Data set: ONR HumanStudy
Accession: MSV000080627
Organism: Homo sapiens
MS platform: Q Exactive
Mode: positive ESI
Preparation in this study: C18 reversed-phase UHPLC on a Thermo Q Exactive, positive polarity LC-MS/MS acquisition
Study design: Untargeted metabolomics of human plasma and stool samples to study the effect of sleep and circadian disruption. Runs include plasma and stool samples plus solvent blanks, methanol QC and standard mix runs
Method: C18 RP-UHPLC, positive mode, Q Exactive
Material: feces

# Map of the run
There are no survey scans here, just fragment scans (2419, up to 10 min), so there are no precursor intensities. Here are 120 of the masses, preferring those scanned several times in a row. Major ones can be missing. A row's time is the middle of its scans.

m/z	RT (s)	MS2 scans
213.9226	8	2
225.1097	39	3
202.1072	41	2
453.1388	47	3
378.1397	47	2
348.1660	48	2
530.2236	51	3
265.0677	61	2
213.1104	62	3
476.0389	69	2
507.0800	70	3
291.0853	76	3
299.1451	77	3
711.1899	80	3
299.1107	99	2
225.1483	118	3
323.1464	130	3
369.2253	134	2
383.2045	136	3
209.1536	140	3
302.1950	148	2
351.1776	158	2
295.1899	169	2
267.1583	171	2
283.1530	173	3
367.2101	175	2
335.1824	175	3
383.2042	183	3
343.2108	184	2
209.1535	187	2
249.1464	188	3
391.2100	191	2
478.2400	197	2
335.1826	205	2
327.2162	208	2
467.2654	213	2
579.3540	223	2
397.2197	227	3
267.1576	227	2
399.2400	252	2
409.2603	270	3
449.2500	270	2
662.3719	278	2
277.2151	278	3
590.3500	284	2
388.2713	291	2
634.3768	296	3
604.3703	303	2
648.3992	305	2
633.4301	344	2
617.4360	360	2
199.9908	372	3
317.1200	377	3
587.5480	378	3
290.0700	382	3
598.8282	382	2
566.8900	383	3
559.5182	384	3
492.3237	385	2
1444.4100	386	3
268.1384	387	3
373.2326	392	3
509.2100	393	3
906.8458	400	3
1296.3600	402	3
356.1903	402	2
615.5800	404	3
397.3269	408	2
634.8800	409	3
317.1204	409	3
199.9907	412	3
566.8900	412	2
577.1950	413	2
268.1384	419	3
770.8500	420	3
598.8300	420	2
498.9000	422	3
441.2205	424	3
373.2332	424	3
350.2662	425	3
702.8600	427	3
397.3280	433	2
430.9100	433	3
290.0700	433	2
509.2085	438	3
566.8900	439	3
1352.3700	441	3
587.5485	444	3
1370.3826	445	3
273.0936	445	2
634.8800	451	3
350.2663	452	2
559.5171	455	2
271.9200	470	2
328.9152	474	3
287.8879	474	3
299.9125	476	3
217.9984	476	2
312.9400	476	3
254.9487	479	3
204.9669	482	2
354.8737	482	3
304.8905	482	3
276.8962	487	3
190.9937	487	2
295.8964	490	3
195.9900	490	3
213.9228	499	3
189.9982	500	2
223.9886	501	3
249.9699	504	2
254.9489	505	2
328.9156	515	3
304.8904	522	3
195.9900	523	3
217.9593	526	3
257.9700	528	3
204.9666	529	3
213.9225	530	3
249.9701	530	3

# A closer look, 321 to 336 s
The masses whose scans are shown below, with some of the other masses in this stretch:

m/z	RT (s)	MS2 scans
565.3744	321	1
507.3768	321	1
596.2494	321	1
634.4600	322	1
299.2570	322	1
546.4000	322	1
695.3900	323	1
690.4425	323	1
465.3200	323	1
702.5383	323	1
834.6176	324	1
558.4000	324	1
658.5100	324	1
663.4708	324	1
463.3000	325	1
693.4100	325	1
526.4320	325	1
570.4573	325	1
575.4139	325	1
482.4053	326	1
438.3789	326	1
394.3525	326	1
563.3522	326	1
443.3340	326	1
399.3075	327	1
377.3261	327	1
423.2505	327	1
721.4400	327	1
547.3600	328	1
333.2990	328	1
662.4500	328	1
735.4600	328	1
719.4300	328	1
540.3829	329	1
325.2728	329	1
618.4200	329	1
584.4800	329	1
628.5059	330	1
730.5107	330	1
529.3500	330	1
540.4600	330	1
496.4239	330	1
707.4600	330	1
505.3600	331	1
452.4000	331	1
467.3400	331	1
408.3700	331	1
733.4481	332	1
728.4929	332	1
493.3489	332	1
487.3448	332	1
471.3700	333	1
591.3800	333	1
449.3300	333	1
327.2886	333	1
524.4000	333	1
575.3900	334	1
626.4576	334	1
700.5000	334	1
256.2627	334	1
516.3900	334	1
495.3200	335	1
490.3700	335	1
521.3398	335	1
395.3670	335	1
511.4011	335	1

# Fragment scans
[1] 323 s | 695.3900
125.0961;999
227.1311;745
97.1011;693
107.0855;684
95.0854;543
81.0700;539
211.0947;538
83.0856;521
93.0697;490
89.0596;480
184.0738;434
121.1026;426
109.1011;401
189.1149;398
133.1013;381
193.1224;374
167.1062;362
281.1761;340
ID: Fragments with one fitting formula: 133.1013 C10H13+, 109.1011 C8H13+, 107.0855 C8H11+, 97.1011 C7H13+, 95.0854 C7H11+, 93.0697 C7H9+, 89.0596 C4H9O2+, 83.0856 C6H11+, 81.0700 C6H9+. Commonly read as 89.0596 (polyethylene glycol unit), though other structures fit. No formula scored well. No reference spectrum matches.

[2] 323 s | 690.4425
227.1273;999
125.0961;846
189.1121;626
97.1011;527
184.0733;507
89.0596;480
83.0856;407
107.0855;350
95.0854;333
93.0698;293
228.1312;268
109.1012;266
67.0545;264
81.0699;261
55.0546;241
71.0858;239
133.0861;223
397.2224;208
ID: Fragments with one fitting formula: 109.1012 C8H13+, 107.0855 C8H11+, 97.1011 C7H13+, 95.0854 C7H11+, 93.0698 C7H9+, 89.0596 C4H9O2+, 83.0856 C6H11+, 81.0699 C6H9+, 71.0858 C5H11+, 67.0545 C5H7+, 55.0546 C4H7+. Commonly read as 89.0596 (polyethylene glycol unit), though other structures fit. Formula candidates: C35H64NO12+ 0.19. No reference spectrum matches.

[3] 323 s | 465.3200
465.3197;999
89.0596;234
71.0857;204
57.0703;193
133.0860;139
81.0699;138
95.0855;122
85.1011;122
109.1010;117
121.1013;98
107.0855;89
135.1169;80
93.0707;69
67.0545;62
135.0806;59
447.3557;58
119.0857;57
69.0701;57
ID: Formula candidates: C27H45O6+ 0.55. The first would be C27H44O6 as [M+H]+. Under C27H45O6+: assigned product ions: 135.1169 C10H15+, 135.0806 C9H11O+, 119.0857 C9H11+, 109.1010 C8H13+, 107.0855 C8H11+, 95.0855 C7H11+, 93.0707 C7H9+, 85.1011 C6H13+, 81.0699 C6H9+, 71.0857 C5H11+, 69.0701 C5H9+, 67.0545 C5H7+, 57.0703 C4H9+. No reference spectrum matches.

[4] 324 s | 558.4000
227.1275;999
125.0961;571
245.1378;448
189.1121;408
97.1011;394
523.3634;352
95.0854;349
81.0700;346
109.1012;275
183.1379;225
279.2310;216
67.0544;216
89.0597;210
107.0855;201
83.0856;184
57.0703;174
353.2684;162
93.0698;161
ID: Tentative composition C30H56NO8+.
Peak formulas, by exact mass: 57.0703 = C4H9+; 67.0544 = C5H7+; 81.0700 = C6H9+; 83.0856 = C6H11+; 93.0698 = C7H9+; 95.0854 = C7H11+; 97.1011 = C7H13+; 107.0855 = C8H11+; 109.1012 = C8H13+; 183.1379 = C11H19O2+; 189.1121 = C9H17O4+; 227.1275 = C12H19O4+; 245.1378 = C12H21O5+; 279.2310 = C18H31O2+; 353.2684 = C21H37O4+; 523.3634 = C30H51O7+ (loss of H2O + NH3)

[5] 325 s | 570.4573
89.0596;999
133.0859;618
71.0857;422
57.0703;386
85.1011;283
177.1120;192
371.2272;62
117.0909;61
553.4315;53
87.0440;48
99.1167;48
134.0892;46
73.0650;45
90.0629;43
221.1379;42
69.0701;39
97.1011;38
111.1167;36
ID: [M+NH4]+ of C29H60O9; a weak lead is CCCCCCCCCCCCCOCCOCCOCCOCCOCCOCCOCCOCCO or something close to it. Class: Organooxygen compounds.
Chance of each structure for C29H60O9 [M+NH4]+: CCCCCCCCCCCCCOCCOCCOCCOCCOCCOCCOCCOCCO (41%); CC(C)CCCCCCCCCCOCCOCCOCCOCCOCCOCCOCCOCCO (10%); not listed (49%)
Peak formulas, by exact mass: 57.0703 = C4H9+; 71.0857 = C5H11+; 73.0650 = C4H9O+; 85.1011 = C6H13+; 87.0440 = C4H7O2+; 89.0596 = C4H9O2+; 99.1167 = C7H15+; 117.0909 = C6H13O2+; 133.0859 = C6H13O3+; 177.1120 = C8H17O4+; 221.1379 = C10H21O5+; 371.2272 = C16H35O9+; 553.4315 = C29H61O9+ (loss of NH3)

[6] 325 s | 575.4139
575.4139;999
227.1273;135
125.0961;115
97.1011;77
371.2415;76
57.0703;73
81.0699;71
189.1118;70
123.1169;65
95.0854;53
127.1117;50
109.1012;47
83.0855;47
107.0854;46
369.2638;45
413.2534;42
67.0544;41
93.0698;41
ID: Appears at about the same time as scan 5, and together they fit one molecule, C29H60O9, as [M+NH4]+ there and [M+Na]+ here. The ion is then C29H60NaO9+.
Peak formulas, by exact mass: 57.0703 = C4H9+; 67.0544 = C5H7+; 81.0699 = C6H9+; 83.0855 = C6H11+; 93.0698 = C7H9+; 95.0854 = C7H11+; 97.1011 = C7H13+; 107.0854 = C8H11+; 109.1012 = C8H13+; 123.1169 = C9H15+; 127.1117 = C8H15O+; 189.1118 = C9H17O4+; 227.1273 = C12H19O4+; 369.2638 = C19H38NaO5+; 371.2415 = C18H36NaO6+; 575.4139 = C29H60NaO9+ precursor

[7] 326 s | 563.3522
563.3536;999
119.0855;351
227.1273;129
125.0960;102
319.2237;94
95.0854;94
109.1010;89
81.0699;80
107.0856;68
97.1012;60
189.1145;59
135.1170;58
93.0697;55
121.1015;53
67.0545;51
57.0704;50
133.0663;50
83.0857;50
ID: Tentative composition C30H52NaO8+. This ion alone may not settle the call.
Peak formulas, by exact mass: 57.0704 = C4H9+; 67.0545 = C5H7+; 81.0699 = C6H9+; 83.0857 = C6H11+; 93.0697 = C7H9+; 95.0854 = C7H11+; 97.1012 = C7H13+; 107.0856 = C8H11+; 109.1010 = C8H13+; 119.0855 = C9H11+; 135.1170 = C10H15+; 227.1273 = C12H19O4+; 319.2237 = C18H32NaO3+; 563.3536 = C30H52NaO8+ precursor

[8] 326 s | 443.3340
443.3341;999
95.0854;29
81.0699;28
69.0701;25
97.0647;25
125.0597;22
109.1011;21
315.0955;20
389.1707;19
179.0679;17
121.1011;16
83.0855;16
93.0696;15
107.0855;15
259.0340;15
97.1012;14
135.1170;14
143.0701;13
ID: Ion C23H48NaO6+, likely [M+Na]+ of C23H48O6; structure open. Class: Organooxygen compounds. This ion alone may not settle the call.
Peak formulas, by exact mass: 69.0701 = C5H9+; 81.0699 = C6H9+; 83.0855 = C6H11+; 93.0696 = C7H9+; 95.0854 = C7H11+; 97.0647 = C6H9O+; 97.1012 = C7H13+; 107.0855 = C8H11+; 109.1011 = C8H13+; 125.0597 = C7H9O2+; 135.1170 = C10H15+; 143.0701 = C7H11O3+; 443.3341 = C23H48NaO6+ precursor

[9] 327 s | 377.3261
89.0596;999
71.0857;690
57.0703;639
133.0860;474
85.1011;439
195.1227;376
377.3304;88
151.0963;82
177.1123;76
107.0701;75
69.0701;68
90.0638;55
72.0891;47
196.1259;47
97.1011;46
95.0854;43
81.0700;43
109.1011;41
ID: [M+H]+ of C21H44O5; a weak lead is 2-[2-[2-(2-tridecoxyethoxy)ethoxy]ethoxy]ethanol, CCCCCCCCCCCCCOCCOCCOCCOCCO or something close to it. Class: Organooxygen compounds.
Peak formulas, by exact mass: 57.0703 = C4H9+; 69.0701 = C5H9+; 71.0857 = C5H11+; 81.0700 = C6H9+; 85.1011 = C6H13+; 95.0854 = C7H11+; 97.1011 = C7H13+; 107.0701 = C4H11O3+; 109.1011 = C8H13+; 151.0963 = C6H15O4+; 195.1227 = C8H19O5+; 377.3304 = C21H45O5+ precursor

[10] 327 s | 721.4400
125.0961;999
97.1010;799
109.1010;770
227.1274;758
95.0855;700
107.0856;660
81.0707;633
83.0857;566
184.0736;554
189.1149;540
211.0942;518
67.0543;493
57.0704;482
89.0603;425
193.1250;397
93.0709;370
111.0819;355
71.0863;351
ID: Fragments with one fitting formula: 109.1010 C8H13+, 107.0856 C8H11+, 97.1010 C7H13+, 95.0855 C7H11+, 93.0709 C7H9+, 89.0603 C4H9O2+, 83.0857 C6H11+, 81.0707 C6H9+, 71.0863 C5H11+, 67.0543 C5H7+, 57.0704 C4H9+. Commonly read as 89.0603 (polyethylene glycol unit), though other structures fit. No formula scored well. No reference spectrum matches.

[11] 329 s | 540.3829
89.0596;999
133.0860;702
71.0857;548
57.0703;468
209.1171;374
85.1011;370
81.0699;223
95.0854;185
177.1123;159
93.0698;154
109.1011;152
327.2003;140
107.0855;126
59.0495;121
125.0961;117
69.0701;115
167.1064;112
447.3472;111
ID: Fragments with one fitting formula: 109.1011 C8H13+, 107.0855 C8H11+, 95.0854 C7H11+, 93.0698 C7H9+, 89.0596 C4H9O2+, 85.1011 C6H13+, 81.0699 C6H9+, 71.0857 C5H11+, 69.0701 C5H9+, 59.0495 C3H7O+, 57.0703 C4H9+. Commonly read as 89.0596 (polyethylene glycol unit), though other structures fit. No formula scored well. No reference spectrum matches.

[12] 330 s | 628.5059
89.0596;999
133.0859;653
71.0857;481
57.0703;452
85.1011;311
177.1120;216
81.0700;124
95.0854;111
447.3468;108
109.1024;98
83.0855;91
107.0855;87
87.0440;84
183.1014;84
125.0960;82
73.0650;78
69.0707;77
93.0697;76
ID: Fragments with one fitting formula: 107.0855 C8H11+, 95.0854 C7H11+, 93.0697 C7H9+, 89.0596 C4H9O2+, 87.0440 C4H7O2+, 85.1011 C6H13+, 83.0855 C6H11+, 81.0700 C6H9+, 71.0857 C5H11+, 69.0707 C5H9+, 57.0703 C4H9+. Commonly read as 89.0596 (polyethylene glycol unit), though other structures fit. No formula scored well. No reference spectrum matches.

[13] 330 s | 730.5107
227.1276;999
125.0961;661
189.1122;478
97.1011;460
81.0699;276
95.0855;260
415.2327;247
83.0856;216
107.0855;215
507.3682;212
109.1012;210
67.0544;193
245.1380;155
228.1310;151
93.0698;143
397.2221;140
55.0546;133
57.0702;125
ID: Tentative composition C39H72NO11+.
Peak formulas, by exact mass: 55.0546 = C4H7+; 57.0702 = C4H9+; 67.0544 = C5H7+; 81.0699 = C6H9+; 83.0856 = C6H11+; 93.0698 = C7H9+; 95.0855 = C7H11+; 97.1011 = C7H13+; 107.0855 = C8H11+; 109.1012 = C8H13+; 189.1122 = C9H17O4+; 227.1276 = C12H19O4+; 245.1380 = C12H21O5+; 397.2221 = C21H33O7+; 415.2327 = C21H35O8+; 507.3682 = C30H51O6+

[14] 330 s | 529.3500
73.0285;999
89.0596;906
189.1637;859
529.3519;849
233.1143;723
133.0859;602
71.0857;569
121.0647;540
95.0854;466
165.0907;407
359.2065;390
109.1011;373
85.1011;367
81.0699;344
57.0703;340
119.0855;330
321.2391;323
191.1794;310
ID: Ion C30H50NaO6+, likely [M+Na]+ of C30H50O6; structure open. A better scan would help confirm this.
Peak formulas, by exact mass: 57.0703 = C4H9+; 71.0857 = C5H11+; 73.0285 = C3H5O2+; 81.0699 = C6H9+; 85.1011 = C6H13+; 95.0854 = C7H11+; 109.1011 = C8H13+; 119.0855 = C9H11+; 121.0647 = C8H9O+; 165.0907 = C10H13O2+; 189.1637 = C14H21+; 191.1794 = C14H23+; 233.1143 = C12H18NaO3+; 321.2391 = C18H34NaO3+; 529.3519 = C30H50NaO6+ precursor

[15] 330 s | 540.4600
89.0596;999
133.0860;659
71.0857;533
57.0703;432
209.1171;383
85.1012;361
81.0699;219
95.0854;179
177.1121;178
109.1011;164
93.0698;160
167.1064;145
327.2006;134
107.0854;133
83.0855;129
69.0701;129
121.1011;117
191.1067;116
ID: Tentative composition C32H62NO5+. This spectrum alone may not be enough to confirm it.
Peak formulas, by exact mass: 57.0703 = C4H9+; 69.0701 = C5H9+; 71.0857 = C5H11+; 81.0699 = C6H9+; 83.0855 = C6H11+; 85.1012 = C6H13+; 93.0698 = C7H9+; 95.0854 = C7H11+; 107.0854 = C8H11+; 109.1011 = C8H13+; 167.1064 = C10H15O2+; 191.1067 = C12H15O2+; 209.1171 = C12H17O3+

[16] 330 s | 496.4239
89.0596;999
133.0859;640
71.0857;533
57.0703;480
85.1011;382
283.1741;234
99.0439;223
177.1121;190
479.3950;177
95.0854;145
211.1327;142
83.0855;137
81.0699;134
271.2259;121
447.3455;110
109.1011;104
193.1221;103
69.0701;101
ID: [M+NH4]+ of C26H54O7; a weak lead is 3,6,9,12,15,18-Hexaoxadotriacontan-1-ol, CCCCCCCCCCCCCCOCCOCCOCCOCCOCCOCCO or something close to it. Class: Organooxygen compounds.
Peak formulas, by exact mass: 57.0703 = C4H9+; 69.0701 = C5H9+; 71.0857 = C5H11+; 81.0699 = C6H9+; 83.0855 = C6H11+; 85.1011 = C6H13+; 95.0854 = C7H11+; 99.0439 = C5H7O2+; 109.1011 = C8H13+; 193.1221 = C12H17O2+; 211.1327 = C12H19O3+; 271.2259 = C16H31O3+; 283.1741 = C12H27O7+; 479.3950 = C26H55O7+ (loss of NH3)

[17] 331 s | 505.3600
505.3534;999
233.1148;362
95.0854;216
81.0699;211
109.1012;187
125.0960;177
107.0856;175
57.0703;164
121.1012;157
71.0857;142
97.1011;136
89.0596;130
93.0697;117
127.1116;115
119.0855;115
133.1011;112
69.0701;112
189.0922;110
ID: Fragments with one fitting formula: 133.1011 C10H13+, 119.0855 C9H11+, 109.1012 C8H13+, 107.0856 C8H11+, 97.1011 C7H13+, 95.0854 C7H11+, 93.0697 C7H9+, 89.0596 C4H9O2+, 81.0699 C6H9+, 71.0857 C5H11+, 69.0701 C5H9+, 57.0703 C4H9+. Commonly read as 89.0596 (polyethylene glycol unit), though other structures fit. No formula scored well. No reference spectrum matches.

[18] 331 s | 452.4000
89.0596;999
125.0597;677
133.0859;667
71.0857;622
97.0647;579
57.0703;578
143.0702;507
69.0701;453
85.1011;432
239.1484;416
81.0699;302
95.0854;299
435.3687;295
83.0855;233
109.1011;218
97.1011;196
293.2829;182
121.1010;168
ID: Fragments with one fitting formula: 109.1011 C8H13+, 97.1011 C7H13+, 95.0854 C7H11+, 89.0596 C4H9O2+, 85.1011 C6H13+, 83.0855 C6H11+, 81.0699 C6H9+, 71.0857 C5H11+, 69.0701 C5H9+, 57.0703 C4H9+. Commonly read as 89.0596 (polyethylene glycol unit), though other structures fit. No formula scored well. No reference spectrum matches.

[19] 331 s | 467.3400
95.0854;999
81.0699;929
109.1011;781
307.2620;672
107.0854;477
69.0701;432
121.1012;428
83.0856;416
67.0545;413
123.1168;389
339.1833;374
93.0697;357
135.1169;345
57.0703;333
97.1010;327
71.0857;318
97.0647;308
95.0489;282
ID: Tentative composition C27H47O6+.
Peak formulas, by exact mass: 57.0703 = C4H9+; 67.0545 = C5H7+; 69.0701 = C5H9+; 71.0857 = C5H11+; 81.0699 = C6H9+; 83.0856 = C6H11+; 93.0697 = C7H9+; 95.0489 = C6H7O+; 95.0854 = C7H11+; 97.0647 = C6H9O+; 97.1010 = C7H13+; 107.0854 = C8H11+; 109.1011 = C8H13+; 123.1168 = C9H15+; 135.1169 = C10H15+; 307.2620 = C20H35O2+

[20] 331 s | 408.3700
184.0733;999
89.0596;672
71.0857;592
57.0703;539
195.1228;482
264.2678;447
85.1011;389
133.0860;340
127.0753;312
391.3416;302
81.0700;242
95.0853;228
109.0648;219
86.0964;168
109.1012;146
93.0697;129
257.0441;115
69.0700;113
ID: Losses from the precursor: NH3 to 391.3416. Fragments with one fitting formula: 109.1012 C8H13+, 95.0853 C7H11+, 93.0697 C7H9+, 89.0596 C4H9O2+, 86.0964 C5H12N+, 85.1011 C6H13+, 81.0700 C6H9+, 71.0857 C5H11+, 69.0700 C5H9+, 57.0703 C4H9+. Commonly read as 89.0596 (polyethylene glycol unit), though other structures fit. No formula scored well. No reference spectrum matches.

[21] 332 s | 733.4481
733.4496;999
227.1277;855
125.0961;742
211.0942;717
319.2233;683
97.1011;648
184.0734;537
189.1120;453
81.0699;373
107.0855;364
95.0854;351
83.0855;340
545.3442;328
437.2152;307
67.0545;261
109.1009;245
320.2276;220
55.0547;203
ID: Fragments with one fitting formula: 109.1009 C8H13+, 107.0855 C8H11+, 97.1011 C7H13+, 95.0854 C7H11+, 83.0855 C6H11+, 81.0699 C6H9+, 67.0545 C5H7+, 55.0547 C4H7+. No formula scored well. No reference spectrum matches.

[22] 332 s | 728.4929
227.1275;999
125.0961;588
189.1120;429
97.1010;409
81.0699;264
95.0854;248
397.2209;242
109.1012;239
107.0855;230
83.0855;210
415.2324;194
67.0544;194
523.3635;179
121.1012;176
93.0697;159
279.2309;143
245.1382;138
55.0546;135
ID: Tentative composition C39H70NO11+.
Peak formulas, by exact mass: 55.0546 = C4H7+; 67.0544 = C5H7+; 81.0699 = C6H9+; 83.0855 = C6H11+; 93.0697 = C7H9+; 95.0854 = C7H11+; 97.1010 = C7H13+; 107.0855 = C8H11+; 109.1012 = C8H13+; 189.1120 = C9H17O4+; 227.1275 = C12H19O4+; 245.1382 = C12H21O5+; 279.2309 = C18H31O2+; 397.2209 = C21H33O7+; 415.2324 = C21H35O8+; 523.3635 = C30H51O7+

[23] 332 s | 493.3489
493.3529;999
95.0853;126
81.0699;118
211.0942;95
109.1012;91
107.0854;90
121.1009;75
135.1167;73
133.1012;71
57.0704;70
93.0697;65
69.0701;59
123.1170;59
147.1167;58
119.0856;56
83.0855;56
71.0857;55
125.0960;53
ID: Tentative composition C27H50NaO6+.
Peak formulas, by exact mass: 57.0704 = C4H9+; 69.0701 = C5H9+; 71.0857 = C5H11+; 81.0699 = C6H9+; 83.0855 = C6H11+; 93.0697 = C7H9+; 95.0853 = C7H11+; 107.0854 = C8H11+; 109.1012 = C8H13+; 119.0856 = C9H11+; 123.1170 = C9H15+; 133.1012 = C10H13+; 135.1167 = C10H15+; 147.1167 = C11H15+; 211.0942 = C9H16NaO4+; 493.3529 = C27H50NaO6+ precursor

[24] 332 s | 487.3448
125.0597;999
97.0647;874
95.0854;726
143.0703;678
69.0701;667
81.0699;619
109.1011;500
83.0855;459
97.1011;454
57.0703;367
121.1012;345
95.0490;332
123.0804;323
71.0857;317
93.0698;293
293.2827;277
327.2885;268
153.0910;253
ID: Formula candidates: C30H47O5+ 0.51; C27H51O5S+ 0.47. Under C30H47O5+: fragment formulas: 327.2885 C20H39O3+, 293.2827 C20H37O+, 153.0910 C9H13O2+, 143.0703 C7H11O3+, 125.0597 C7H9O2+, 109.1011 C8H13+, 97.1011 C7H13+, 97.0647 C6H9O+, 95.0854 C7H11+, 95.0490 C6H7O+, 93.0698 C7H9+, 83.0855 C6H11+, 81.0699 C6H9+, 71.0857 C5H11+, 69.0701 C5H9+, 57.0703 C4H9+. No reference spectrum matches.

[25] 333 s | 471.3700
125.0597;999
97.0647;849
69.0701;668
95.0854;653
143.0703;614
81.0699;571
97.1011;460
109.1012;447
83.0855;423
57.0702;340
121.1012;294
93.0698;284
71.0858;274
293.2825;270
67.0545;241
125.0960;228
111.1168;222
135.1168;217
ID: Fragments with one fitting formula: 135.1168 C10H15+, 111.1168 C8H15+, 109.1012 C8H13+, 97.1011 C7H13+, 95.0854 C7H11+, 93.0698 C7H9+, 83.0855 C6H11+, 81.0699 C6H9+, 71.0858 C5H11+, 69.0701 C5H9+, 67.0545 C5H7+, 57.0702 C4H9+. Formula candidates: C27H51O6+ 0.46. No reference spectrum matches.

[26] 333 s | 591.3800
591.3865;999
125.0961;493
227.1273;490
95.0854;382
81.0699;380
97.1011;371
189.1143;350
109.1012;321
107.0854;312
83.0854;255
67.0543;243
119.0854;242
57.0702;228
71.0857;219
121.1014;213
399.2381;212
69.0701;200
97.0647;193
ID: Fragments with one fitting formula: 119.0854 C9H11+, 109.1012 C8H13+, 107.0854 C8H11+, 97.1011 C7H13+, 95.0854 C7H11+, 83.0854 C6H11+, 81.0699 C6H9+, 71.0857 C5H11+, 69.0701 C5H9+, 67.0543 C5H7+, 57.0702 C4H9+. No formula scored well. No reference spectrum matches.

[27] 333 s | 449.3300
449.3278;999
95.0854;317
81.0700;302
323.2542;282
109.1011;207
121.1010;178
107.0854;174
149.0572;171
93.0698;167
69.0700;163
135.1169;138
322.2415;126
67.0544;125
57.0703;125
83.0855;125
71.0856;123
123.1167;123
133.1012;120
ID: Fragments with one fitting formula: 135.1169 C10H15+, 133.1012 C10H13+, 123.1167 C9H15+, 109.1011 C8H13+, 107.0854 C8H11+, 95.0854 C7H11+, 93.0698 C7H9+, 83.0855 C6H11+, 81.0700 C6H9+, 71.0856 C5H11+, 69.0700 C5H9+, 67.0544 C5H7+, 57.0703 C4H9+. No formula scored well. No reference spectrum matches.

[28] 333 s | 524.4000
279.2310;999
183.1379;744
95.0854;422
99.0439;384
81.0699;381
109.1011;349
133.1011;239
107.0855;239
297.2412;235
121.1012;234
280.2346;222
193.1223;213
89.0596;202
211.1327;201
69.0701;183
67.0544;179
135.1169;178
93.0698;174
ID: Fragments with one fitting formula: 135.1169 C10H15+, 133.1011 C10H13+, 109.1011 C8H13+, 107.0855 C8H11+, 95.0854 C7H11+, 93.0698 C7H9+, 89.0596 C4H9O2+, 81.0699 C6H9+, 69.0701 C5H9+, 67.0544 C5H7+. Commonly read as 89.0596 (polyethylene glycol unit), though other structures fit. No formula scored well. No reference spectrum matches.

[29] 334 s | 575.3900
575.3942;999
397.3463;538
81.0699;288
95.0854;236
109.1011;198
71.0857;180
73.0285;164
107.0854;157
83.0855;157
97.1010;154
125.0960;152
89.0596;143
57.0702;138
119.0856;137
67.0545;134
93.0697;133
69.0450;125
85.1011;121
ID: Fragments with one fitting formula: 119.0856 C9H11+, 109.1011 C8H13+, 107.0854 C8H11+, 97.1010 C7H13+, 95.0854 C7H11+, 93.0697 C7H9+, 89.0596 C4H9O2+, 85.1011 C6H13+, 83.0855 C6H11+, 81.0699 C6H9+, 73.0285 C3H5O2+, 71.0857 C5H11+, 69.0450 C3H5N2+, 67.0545 C5H7+, 57.0702 C4H9+. Commonly read as 89.0596 (polyethylene glycol unit), though other structures fit. Formula candidates: C29H55N2O9+ 0.12. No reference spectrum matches.

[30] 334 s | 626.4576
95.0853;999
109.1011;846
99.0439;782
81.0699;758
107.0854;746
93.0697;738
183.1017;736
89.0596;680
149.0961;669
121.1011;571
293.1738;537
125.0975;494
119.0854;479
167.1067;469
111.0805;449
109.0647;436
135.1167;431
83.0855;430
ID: Tentative composition C35H64NO8+.
Peak formulas, by exact mass: 81.0699 = C6H9+; 83.0855 = C6H11+; 93.0697 = C7H9+; 95.0853 = C7H11+; 99.0439 = C5H7O2+; 107.0854 = C8H11+; 109.0647 = C7H9O+; 109.1011 = C8H13+; 111.0805 = C7H11O+; 119.0854 = C9H11+; 135.1167 = C10H15+; 149.0961 = C10H13O+; 167.1067 = C10H15O2+; 183.1017 = C10H15O3+; 293.1738 = C17H25O4+

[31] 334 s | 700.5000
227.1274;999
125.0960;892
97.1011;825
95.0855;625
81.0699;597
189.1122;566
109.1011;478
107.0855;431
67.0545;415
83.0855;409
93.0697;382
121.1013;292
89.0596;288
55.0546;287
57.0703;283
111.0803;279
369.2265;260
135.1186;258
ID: Tentative composition C38H70NO10+.
Peak formulas, by exact mass: 55.0546 = C4H7+; 57.0703 = C4H9+; 67.0545 = C5H7+; 81.0699 = C6H9+; 83.0855 = C6H11+; 93.0697 = C7H9+; 95.0855 = C7H11+; 97.1011 = C7H13+; 107.0855 = C8H11+; 109.1011 = C8H13+; 111.0803 = C7H11O+; 189.1122 = C9H17O4+; 227.1274 = C12H19O4+; 369.2265 = C20H33O6+

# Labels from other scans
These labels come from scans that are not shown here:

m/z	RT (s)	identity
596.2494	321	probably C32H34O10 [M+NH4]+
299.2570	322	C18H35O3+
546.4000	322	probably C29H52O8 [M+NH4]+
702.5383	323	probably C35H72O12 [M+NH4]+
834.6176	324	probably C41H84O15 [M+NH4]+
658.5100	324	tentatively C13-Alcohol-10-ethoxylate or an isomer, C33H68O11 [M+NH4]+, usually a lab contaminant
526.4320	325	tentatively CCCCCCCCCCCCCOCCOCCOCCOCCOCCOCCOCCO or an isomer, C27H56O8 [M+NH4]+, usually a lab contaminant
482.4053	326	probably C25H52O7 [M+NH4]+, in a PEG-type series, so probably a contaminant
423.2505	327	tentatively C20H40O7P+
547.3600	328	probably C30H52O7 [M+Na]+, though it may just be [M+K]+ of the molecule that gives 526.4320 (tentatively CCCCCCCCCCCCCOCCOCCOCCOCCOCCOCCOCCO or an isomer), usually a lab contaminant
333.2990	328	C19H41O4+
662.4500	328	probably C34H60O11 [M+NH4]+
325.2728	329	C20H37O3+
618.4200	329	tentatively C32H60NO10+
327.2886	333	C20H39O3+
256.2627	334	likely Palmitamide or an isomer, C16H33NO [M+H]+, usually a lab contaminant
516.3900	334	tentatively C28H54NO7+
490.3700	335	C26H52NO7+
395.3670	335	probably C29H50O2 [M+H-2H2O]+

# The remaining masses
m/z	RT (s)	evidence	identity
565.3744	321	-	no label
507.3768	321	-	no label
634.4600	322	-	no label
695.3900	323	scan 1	no label
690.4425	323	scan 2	no label
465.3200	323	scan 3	no label
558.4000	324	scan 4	tentatively C30H56NO8+
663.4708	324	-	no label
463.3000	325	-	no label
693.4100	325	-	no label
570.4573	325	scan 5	tentatively CCCCCCCCCCCCCOCCOCCOCCOCCOCCOCCOCCOCCO or an isomer, C29H60O9 [M+NH4]+, usually a lab contaminant
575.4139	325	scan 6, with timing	probably [M+Na]+ of the molecule that gives 570.4573 (tentatively CCCCCCCCCCCCCOCCOCCOCCOCCOCCOCCOCCOCCO or an isomer), usually a lab contaminant
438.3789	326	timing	probably [M+NH4]+ of the molecule that gives 443.3340 (C23H48O6)
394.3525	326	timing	probably [M+NH4]+ of the molecule that gives 377.3261 (C21H44O5), usually a lab contaminant
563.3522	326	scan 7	tentatively C30H52NaO8+
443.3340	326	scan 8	probably C23H48O6 [M+Na]+
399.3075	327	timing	probably [M+Na]+ of the molecule that gives 377.3261 (C21H44O5), usually a lab contaminant
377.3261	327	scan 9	tentatively 2-[2-[2-(2-tridecoxyethoxy)ethoxy]ethoxy]ethanol or an isomer, C21H44O5 [M+H]+, usually a lab contaminant
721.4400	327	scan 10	no label
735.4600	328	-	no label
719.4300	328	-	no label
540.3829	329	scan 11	no label
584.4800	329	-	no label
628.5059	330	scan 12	no label
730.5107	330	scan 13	tentatively C39H72NO11+
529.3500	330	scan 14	probably C30H50O6 [M+Na]+
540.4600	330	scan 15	tentatively C32H62NO5+
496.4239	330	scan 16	tentatively 3,6,9,12,15,18-Hexaoxadotriacontan-1-ol or an isomer, C26H54O7 [M+NH4]+, usually a lab contaminant
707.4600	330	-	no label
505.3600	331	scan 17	no label
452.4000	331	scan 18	no label
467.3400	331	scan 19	tentatively C27H47O6+
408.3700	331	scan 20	no label
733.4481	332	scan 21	no label
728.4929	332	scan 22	tentatively C39H70NO11+
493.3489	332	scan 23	tentatively C27H50NaO6+
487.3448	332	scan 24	no label
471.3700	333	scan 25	no label
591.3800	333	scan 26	no label
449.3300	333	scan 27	no label
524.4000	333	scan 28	no label
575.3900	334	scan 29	no label
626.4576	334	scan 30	tentatively C35H64NO8+
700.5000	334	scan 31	tentatively C38H70NO10+
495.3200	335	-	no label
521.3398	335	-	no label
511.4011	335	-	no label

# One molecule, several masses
- At 325 s, 2 masses probably come from one molecule, tentatively CCCCCCCCCCCCCOCCOCCOCCOCCOCCOCCOCCOCCO or an isomer (C29H60O9), usually a lab contaminant: 570.4573 [M+NH4]+ and 575.4139 [M+Na]+.
- At 326 s, 2 masses probably come from one molecule, C23H48O6: 443.3340 [M+Na]+ and 438.3789 [M+NH4]+.
- At 327 s, 3 masses probably come from one molecule, tentatively 2-[2-[2-(2-tridecoxyethoxy)ethoxy]ethoxy]ethanol or an isomer (C21H44O5), usually a lab contaminant: 377.3261 [M+H]+, 399.3075 [M+Na]+ and 394.3525 [M+NH4]+.